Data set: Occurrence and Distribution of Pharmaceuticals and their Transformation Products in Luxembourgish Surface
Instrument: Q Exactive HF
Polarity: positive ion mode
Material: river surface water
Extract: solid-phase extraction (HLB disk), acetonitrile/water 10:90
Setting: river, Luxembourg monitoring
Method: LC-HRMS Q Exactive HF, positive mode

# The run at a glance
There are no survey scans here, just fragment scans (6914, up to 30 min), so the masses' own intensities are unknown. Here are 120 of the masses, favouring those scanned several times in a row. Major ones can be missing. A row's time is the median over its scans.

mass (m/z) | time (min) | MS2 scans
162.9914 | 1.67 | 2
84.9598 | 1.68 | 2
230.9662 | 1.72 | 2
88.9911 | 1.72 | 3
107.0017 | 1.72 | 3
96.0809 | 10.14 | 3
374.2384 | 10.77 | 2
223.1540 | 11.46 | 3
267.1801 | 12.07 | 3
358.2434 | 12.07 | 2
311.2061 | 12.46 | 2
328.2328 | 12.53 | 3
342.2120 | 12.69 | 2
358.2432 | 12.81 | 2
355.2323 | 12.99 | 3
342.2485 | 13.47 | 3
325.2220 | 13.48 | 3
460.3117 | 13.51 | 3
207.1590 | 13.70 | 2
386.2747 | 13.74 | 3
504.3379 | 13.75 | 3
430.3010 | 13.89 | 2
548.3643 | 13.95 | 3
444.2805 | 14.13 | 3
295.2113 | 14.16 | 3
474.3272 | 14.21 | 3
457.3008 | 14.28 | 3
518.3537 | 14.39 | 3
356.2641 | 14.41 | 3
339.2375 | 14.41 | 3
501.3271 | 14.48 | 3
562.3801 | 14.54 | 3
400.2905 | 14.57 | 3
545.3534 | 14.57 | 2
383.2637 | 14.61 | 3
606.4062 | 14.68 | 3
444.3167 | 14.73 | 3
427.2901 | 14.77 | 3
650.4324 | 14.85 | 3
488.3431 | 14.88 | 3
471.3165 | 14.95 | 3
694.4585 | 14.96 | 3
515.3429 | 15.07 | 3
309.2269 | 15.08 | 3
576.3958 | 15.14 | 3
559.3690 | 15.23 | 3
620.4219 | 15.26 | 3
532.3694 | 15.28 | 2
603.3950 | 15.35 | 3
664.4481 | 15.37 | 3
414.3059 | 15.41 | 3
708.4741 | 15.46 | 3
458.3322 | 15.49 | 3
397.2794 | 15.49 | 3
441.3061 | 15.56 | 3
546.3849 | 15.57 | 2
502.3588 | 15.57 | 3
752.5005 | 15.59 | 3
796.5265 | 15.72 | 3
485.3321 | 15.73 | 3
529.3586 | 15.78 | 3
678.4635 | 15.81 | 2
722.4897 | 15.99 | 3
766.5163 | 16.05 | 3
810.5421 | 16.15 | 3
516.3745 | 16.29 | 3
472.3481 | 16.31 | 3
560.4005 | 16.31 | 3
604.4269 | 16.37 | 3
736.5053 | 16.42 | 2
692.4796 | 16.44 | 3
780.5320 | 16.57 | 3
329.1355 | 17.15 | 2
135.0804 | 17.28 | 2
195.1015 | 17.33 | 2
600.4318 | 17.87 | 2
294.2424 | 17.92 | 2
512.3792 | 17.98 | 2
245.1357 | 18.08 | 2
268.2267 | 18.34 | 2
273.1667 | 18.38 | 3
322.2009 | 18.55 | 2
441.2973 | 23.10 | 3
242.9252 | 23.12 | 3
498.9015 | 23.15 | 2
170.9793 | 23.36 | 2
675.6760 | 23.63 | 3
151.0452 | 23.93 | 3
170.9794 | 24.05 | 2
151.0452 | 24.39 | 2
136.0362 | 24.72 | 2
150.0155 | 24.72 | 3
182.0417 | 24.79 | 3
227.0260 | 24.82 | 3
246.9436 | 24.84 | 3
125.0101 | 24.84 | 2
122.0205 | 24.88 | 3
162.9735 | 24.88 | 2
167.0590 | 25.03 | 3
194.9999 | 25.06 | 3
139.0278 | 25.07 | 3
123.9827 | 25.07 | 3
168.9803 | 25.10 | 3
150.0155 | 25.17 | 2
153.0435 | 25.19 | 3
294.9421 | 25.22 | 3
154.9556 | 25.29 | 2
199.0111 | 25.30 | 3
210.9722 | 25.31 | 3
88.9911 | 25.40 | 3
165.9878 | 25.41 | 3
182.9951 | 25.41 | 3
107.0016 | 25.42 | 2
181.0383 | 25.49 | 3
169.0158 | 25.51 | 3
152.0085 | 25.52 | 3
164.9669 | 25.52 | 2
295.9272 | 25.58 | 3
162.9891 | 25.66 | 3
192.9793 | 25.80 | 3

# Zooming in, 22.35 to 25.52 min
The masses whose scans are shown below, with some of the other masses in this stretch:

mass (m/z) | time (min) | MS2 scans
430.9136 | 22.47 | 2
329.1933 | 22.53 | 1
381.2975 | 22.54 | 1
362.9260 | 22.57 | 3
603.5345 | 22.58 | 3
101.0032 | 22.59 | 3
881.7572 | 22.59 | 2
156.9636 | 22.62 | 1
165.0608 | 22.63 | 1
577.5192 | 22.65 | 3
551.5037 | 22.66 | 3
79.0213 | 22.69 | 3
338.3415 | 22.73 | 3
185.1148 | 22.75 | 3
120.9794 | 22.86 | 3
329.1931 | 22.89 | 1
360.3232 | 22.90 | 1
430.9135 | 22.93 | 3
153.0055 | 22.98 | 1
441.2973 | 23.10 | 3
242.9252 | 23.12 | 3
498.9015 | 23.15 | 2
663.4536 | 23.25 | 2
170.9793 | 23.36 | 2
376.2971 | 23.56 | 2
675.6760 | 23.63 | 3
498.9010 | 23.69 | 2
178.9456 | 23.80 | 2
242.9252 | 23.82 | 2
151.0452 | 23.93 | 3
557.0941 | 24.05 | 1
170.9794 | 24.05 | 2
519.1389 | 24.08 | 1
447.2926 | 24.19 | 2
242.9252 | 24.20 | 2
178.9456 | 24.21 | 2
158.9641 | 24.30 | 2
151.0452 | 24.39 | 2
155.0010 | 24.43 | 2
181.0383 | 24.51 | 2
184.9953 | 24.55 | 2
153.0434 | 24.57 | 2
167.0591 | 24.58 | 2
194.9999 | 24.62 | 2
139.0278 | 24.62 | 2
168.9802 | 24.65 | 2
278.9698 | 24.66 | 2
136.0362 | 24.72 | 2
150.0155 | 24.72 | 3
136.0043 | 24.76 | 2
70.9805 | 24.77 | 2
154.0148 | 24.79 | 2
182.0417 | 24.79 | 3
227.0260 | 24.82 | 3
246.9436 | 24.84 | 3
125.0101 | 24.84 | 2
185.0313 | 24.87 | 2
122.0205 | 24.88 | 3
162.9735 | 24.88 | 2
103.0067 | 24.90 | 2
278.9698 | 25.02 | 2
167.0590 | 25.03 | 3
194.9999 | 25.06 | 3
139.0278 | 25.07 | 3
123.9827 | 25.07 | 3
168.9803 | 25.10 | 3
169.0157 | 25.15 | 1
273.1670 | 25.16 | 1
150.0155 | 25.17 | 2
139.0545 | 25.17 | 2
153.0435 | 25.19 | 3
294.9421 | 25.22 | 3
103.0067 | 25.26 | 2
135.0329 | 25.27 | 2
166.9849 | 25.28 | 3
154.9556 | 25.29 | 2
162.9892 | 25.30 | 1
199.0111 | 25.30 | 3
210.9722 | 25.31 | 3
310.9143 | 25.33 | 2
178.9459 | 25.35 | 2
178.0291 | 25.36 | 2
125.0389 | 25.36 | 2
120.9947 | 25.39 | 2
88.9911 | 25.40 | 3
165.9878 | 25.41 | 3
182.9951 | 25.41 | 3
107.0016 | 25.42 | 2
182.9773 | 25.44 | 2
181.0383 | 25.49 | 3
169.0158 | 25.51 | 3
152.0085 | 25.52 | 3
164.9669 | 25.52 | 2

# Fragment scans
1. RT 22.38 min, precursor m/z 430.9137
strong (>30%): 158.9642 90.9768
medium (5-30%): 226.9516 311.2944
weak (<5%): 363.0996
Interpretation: Likely salt cluster ion. Estimated probability 0.84.

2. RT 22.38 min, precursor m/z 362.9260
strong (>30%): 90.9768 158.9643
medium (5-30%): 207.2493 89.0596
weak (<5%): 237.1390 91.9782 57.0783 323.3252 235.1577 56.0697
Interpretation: Likely salt cluster ion. Estimated probability 0.94.

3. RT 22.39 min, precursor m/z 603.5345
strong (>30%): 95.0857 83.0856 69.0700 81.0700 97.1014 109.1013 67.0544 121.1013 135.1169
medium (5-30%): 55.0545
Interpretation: Assigned ions: 95.0857 C7H11+, 83.0856 C6H11+, 81.0700 C6H9+, 69.0700 C5H9+. C39H71O4+; most likely C39H72O5 as [M+H-H2O]+. No structure assigned. Estimated probability 0.95.

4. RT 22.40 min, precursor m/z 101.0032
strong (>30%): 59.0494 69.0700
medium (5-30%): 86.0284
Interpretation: The ion is C2H6NaOS+. This ion alone may not settle the call.

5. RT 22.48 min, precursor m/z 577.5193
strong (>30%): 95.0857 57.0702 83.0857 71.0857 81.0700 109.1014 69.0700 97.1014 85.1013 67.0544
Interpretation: Peaks explained: 109.1014 C8H13+, 95.0857 C7H11+, 83.0857 C6H11+, 81.0700 C6H9+, 71.0857 C5H11+, 57.0702 C4H9+. The ion is C37H69O4+. Estimated probability 1.00.

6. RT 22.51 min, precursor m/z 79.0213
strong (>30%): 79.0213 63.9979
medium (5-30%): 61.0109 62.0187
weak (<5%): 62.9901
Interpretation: Precursor loses H2O to 61.0109. Dimethyl sulfoxide, C[S+](C)[O-]; C2H6OS, [M+H]+. No standard was run. Estimated probability 0.90.
Ranked candidates for C2H6OS [M+H]+: Dimethyl sulfoxide, C[S+](C)[O-]: 90% | something else: 10%

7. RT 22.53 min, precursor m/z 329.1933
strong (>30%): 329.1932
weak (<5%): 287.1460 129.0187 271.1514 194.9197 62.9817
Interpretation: Precursor loses C3H6 to 287.1460. Fragment formulas: 287.1460 C12H24NaO6+, 129.0187 C5H5O4+. Ion formula probably C15H30NaO6+. Estimated probability 0.52.

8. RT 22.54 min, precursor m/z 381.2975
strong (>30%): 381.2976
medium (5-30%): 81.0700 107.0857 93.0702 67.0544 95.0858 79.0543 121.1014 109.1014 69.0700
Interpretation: Fragments with one fitting formula: 107.0857 C8H11+, 95.0858 C7H11+, 93.0702 C7H9+, 81.0700 C6H9+, 67.0544 C5H7+. No confident formula. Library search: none.

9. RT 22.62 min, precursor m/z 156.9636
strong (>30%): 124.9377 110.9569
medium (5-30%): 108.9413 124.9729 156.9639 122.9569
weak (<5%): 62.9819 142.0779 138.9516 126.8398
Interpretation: Likely inorganic or metal-containing ion. Estimated probability 0.80.

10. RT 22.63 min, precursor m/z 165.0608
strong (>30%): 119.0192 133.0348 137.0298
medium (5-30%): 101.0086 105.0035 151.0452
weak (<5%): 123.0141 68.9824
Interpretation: Reads as magnesium adduct ion (MgC4H13O5+). Estimated probability 0.94.

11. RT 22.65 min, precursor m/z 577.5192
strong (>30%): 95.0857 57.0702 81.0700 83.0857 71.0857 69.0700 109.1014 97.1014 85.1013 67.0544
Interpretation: Fragment formulas: 95.0857 C7H11+, 83.0857 C6H11+, 81.0700 C6H9+, 57.0702 C4H9+. The ion is C37H69O4+. Estimated probability 1.00.

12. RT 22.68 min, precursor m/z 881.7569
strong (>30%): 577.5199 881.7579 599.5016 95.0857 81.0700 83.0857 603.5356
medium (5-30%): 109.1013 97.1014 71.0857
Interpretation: Fragments: 95.0857 C7H11+, 81.0700 C6H9+. C55H102NaO6+; most likely C55H102O6 as [M+Na]+. No structure assigned. Estimated probability 0.92. Likely class: Glycerolipids.

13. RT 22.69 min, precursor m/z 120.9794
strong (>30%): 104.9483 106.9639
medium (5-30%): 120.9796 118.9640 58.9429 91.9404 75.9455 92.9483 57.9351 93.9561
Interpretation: Likely inorganic or metal-containing ion. Estimated probability 0.80.

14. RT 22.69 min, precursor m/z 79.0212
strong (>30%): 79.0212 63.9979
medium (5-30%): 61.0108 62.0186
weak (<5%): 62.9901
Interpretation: Precursor loses H2O to 61.0108. Dimethyl sulfoxide, C[S+](C)[O-]; C2H6OS, [M+H]+. No standard was run. Estimated probability 0.90.
Ranked candidates for C2H6OS [M+H]+: Dimethyl sulfoxide, C[S+](C)[O-]: 90% | something else: 10%

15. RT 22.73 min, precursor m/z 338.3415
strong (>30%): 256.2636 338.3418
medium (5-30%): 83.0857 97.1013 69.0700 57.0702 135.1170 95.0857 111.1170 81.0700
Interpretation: Fragment formulas: 256.2636 C16H34NO+, 135.1170 C10H15+, 97.1013 C7H13+, 83.0857 C6H11+, 69.0700 C5H9+, 57.0702 C4H9+. C22H44NO+; most likely C22H43NO as [M+H]+. No structure assigned. Estimated probability 0.77.

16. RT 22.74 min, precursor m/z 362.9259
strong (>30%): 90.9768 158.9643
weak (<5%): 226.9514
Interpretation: Likely salt cluster ion. Estimated probability 0.94.

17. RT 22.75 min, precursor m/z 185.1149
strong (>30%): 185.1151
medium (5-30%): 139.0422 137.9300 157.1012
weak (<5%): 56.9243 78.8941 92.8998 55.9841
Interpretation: Ion formula probably C8H18NaO3+. A better scan would help confirm this.

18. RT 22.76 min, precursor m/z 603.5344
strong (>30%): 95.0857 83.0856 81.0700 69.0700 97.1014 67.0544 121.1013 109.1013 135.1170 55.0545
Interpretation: Fragment formulas: 97.1014 C7H13+, 95.0857 C7H11+, 83.0856 C6H11+, 81.0700 C6H9+, 69.0700 C5H9+, 67.0544 C5H7+. C39H71O4+; most likely C39H72O5 as [M+H-H2O]+. No structure assigned. Estimated probability 0.95.

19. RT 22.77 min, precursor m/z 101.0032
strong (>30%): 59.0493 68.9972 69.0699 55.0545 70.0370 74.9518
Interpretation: The ion is C2H6NaOS+. This ion alone may not settle the call.

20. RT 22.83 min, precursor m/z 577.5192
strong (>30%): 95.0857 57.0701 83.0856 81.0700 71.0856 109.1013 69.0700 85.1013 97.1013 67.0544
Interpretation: Fragments: 109.1013 C8H13+, 95.0857 C7H11+, 83.0856 C6H11+, 81.0700 C6H9+, 71.0856 C5H11+, 57.0701 C4H9+. The ion is C37H69O4+. Estimated probability 1.00. Likely class: Glycerolipids.

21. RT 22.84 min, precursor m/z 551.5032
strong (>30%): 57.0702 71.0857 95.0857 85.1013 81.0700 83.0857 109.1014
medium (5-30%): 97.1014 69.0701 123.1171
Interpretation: Fragment formulas: 71.0857 C5H11+, 57.0702 C4H9+. Ion formula probably C35H67O4+.

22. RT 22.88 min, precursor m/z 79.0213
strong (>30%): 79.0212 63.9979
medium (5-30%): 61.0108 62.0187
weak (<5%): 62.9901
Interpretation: Precursor loses H2O to 61.0108. Dimethyl sulfoxide, C[S+](C)[O-]; C2H6OS, [M+H]+. No standard was run. Estimated probability 0.90.
Ranked candidates for C2H6OS [M+H]+: Dimethyl sulfoxide, C[S+](C)[O-]: 90% | something else: 10%

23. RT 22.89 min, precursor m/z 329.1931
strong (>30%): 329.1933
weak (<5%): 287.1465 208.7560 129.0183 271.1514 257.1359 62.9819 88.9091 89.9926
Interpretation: Precursor loses C3H6 to 287.1465. Assigned product ions: 287.1465 C12H24NaO6+, 271.1514 C12H24NaO5+, 257.1359 C11H22NaO5+, 129.0183 C5H5O4+. Ion formula probably C15H30NaO6+. Estimated probability 0.51.

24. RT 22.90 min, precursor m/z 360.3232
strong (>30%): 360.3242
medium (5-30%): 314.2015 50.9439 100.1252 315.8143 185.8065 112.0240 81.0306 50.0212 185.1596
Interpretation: The ion is C22H43NNaO+. This ion alone may not settle the call.

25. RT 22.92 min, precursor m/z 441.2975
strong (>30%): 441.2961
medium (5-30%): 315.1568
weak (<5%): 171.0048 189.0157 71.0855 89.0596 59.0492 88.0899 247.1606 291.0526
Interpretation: Fragments: 315.1568 C17H24NaO4+, 189.0157 C8H6NaO4+, 71.0855 C5H11+. [M+Na]+ of C26H42O4; a weak lead is Diisononyl phthalate, CC(C)CCCCCCOC(=O)c1ccccc1C(=O)OCCCCCCC(C)C or something close to it. Estimated probability 0.61.

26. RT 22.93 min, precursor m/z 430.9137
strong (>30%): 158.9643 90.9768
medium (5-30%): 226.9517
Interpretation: Likely salt cluster ion. Estimated probability 0.84.

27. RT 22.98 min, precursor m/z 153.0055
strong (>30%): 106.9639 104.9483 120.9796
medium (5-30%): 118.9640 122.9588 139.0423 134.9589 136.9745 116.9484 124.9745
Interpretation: Likely inorganic or metal-containing ion. Estimated probability 0.80.

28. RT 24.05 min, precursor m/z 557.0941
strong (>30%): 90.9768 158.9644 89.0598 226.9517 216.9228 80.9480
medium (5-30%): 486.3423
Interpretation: Likely inorganic or metal-containing ion. Estimated probability 0.80.

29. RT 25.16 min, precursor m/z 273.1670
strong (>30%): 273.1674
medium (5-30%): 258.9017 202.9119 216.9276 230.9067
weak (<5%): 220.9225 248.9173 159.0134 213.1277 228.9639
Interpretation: No confident formula. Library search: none.

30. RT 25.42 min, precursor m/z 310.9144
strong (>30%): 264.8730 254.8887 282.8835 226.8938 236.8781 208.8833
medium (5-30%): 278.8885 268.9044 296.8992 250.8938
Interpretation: Likely inorganic or metal-containing ion. Estimated probability 0.80.

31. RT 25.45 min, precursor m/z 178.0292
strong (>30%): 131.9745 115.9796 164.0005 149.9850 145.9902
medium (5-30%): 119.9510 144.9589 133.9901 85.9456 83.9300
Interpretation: Likely inorganic or metal-containing ion. Estimated probability 0.80.

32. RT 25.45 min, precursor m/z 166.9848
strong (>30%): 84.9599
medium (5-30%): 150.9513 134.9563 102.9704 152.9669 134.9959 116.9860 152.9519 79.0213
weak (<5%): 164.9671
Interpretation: Likely inorganic or metal-containing ion. Estimated probability 0.80.

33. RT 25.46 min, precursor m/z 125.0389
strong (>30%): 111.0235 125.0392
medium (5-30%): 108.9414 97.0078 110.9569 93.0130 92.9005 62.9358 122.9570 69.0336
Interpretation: Precursor loses C2H4 to 97.0078. No confident formula. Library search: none.

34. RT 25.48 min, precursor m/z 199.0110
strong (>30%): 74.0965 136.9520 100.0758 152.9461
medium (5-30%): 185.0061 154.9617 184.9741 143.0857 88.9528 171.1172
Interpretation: Reads as nickel adduct ion (NiC4H13O5+). A better scan would help confirm this. Estimated probability 0.72.

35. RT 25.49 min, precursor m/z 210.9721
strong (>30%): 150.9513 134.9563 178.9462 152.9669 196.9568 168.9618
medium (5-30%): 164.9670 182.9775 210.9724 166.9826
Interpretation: Likely inorganic or metal-containing ion. Estimated probability 0.80.

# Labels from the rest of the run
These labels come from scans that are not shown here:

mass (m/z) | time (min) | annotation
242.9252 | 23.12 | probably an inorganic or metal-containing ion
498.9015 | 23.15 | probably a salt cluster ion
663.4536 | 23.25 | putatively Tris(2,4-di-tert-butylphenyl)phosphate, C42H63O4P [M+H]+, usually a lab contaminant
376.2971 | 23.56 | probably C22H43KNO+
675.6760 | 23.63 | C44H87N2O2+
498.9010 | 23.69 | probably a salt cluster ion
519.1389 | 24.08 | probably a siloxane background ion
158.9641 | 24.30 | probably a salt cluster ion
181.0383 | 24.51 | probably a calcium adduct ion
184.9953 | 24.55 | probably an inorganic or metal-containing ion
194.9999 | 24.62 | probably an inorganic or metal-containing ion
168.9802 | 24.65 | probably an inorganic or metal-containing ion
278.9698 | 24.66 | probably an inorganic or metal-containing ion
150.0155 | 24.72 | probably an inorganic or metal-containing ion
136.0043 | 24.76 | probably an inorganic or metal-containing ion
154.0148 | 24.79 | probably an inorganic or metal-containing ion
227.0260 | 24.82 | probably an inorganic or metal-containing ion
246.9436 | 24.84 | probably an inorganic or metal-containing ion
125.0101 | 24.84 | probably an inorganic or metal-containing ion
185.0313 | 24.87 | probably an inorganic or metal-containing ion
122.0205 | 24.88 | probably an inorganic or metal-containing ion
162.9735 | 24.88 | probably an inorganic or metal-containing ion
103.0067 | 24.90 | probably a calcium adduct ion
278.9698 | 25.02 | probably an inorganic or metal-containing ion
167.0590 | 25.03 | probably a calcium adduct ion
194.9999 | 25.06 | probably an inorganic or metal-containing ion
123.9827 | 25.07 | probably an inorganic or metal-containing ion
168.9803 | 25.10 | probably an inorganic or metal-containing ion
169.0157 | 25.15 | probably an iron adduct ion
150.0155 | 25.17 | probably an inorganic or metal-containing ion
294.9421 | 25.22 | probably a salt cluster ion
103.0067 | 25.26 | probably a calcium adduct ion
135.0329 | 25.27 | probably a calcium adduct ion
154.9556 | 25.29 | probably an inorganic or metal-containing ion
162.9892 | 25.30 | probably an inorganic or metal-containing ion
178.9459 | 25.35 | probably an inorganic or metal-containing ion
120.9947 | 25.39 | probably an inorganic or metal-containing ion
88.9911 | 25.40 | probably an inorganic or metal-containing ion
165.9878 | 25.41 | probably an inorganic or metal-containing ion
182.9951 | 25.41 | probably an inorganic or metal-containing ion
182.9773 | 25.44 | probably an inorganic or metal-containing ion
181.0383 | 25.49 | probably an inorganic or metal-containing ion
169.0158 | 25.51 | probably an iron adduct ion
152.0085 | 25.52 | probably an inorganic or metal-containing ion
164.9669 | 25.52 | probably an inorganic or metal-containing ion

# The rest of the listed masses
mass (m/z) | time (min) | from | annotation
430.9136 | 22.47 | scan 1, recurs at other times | probably a salt cluster ion (perhaps background, or a peak's tail)
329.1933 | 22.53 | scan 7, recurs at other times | tentatively C15H30NaO6+ (perhaps background, or a peak's tail)
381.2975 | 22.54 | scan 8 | no label
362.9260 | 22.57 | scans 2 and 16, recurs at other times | probably a salt cluster ion (perhaps background, or a peak's tail)
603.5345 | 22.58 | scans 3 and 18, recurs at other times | probably C39H72O5 [M+H-H2O]+ (perhaps background, or a peak's tail)
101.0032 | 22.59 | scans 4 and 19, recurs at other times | probably C2H6NaOS+ (perhaps background, or a peak's tail)
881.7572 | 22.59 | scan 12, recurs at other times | probably C55H102O6 [M+Na]+ (perhaps background, or a peak's tail)
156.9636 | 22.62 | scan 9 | probably an inorganic or metal-containing ion
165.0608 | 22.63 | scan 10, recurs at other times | probably a magnesium adduct ion (perhaps background, or a peak's tail)
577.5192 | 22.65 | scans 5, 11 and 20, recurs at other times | C37H69O4+ (perhaps background, or a peak's tail)
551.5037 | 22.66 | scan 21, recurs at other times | tentatively C35H67O4+ (perhaps background, or a peak's tail)
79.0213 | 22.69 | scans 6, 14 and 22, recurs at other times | Dimethyl sulfoxide, C2H6OS [M+H]+, usually a lab contaminant (perhaps background, or a peak's tail)
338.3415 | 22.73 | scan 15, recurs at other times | probably C22H43NO [M+H]+ (perhaps background, or a peak's tail)
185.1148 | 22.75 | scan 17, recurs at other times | tentatively C8H18NaO3+ (perhaps background, or a peak's tail)
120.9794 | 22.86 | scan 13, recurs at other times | probably an inorganic or metal-containing ion (perhaps background, or a peak's tail)
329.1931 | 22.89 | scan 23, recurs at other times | tentatively C15H30NaO6+ (perhaps background, or a peak's tail)
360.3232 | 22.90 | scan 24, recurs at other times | probably C22H43NNaO+ (perhaps background, or a peak's tail)
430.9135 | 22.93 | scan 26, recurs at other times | probably a salt cluster ion (perhaps background, or a peak's tail)
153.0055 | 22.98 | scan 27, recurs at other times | probably an inorganic or metal-containing ion (perhaps background, or a peak's tail)
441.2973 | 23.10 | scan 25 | tentatively Diisononyl phthalate or an isomer, C26H42O4 [M+Na]+, usually a lab contaminant
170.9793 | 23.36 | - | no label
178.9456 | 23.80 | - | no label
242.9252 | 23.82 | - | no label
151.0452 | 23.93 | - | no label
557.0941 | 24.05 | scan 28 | probably an inorganic or metal-containing ion
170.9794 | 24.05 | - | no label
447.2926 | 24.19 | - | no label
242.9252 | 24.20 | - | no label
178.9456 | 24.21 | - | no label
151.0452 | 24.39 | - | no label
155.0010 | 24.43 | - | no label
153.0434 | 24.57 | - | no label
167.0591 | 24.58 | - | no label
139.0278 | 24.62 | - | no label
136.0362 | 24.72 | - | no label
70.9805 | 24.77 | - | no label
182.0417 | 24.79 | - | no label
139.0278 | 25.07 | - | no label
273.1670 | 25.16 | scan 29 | no label
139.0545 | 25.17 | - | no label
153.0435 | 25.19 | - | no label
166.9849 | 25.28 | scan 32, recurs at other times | probably an inorganic or metal-containing ion (perhaps background, or a peak's tail)
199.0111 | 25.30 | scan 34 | probably a nickel adduct ion
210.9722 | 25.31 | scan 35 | probably an inorganic or metal-containing ion
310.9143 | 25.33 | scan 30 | probably an inorganic or metal-containing ion
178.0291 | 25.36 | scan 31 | probably an inorganic or metal-containing ion
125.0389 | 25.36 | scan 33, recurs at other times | no label (perhaps background, or a peak's tail)
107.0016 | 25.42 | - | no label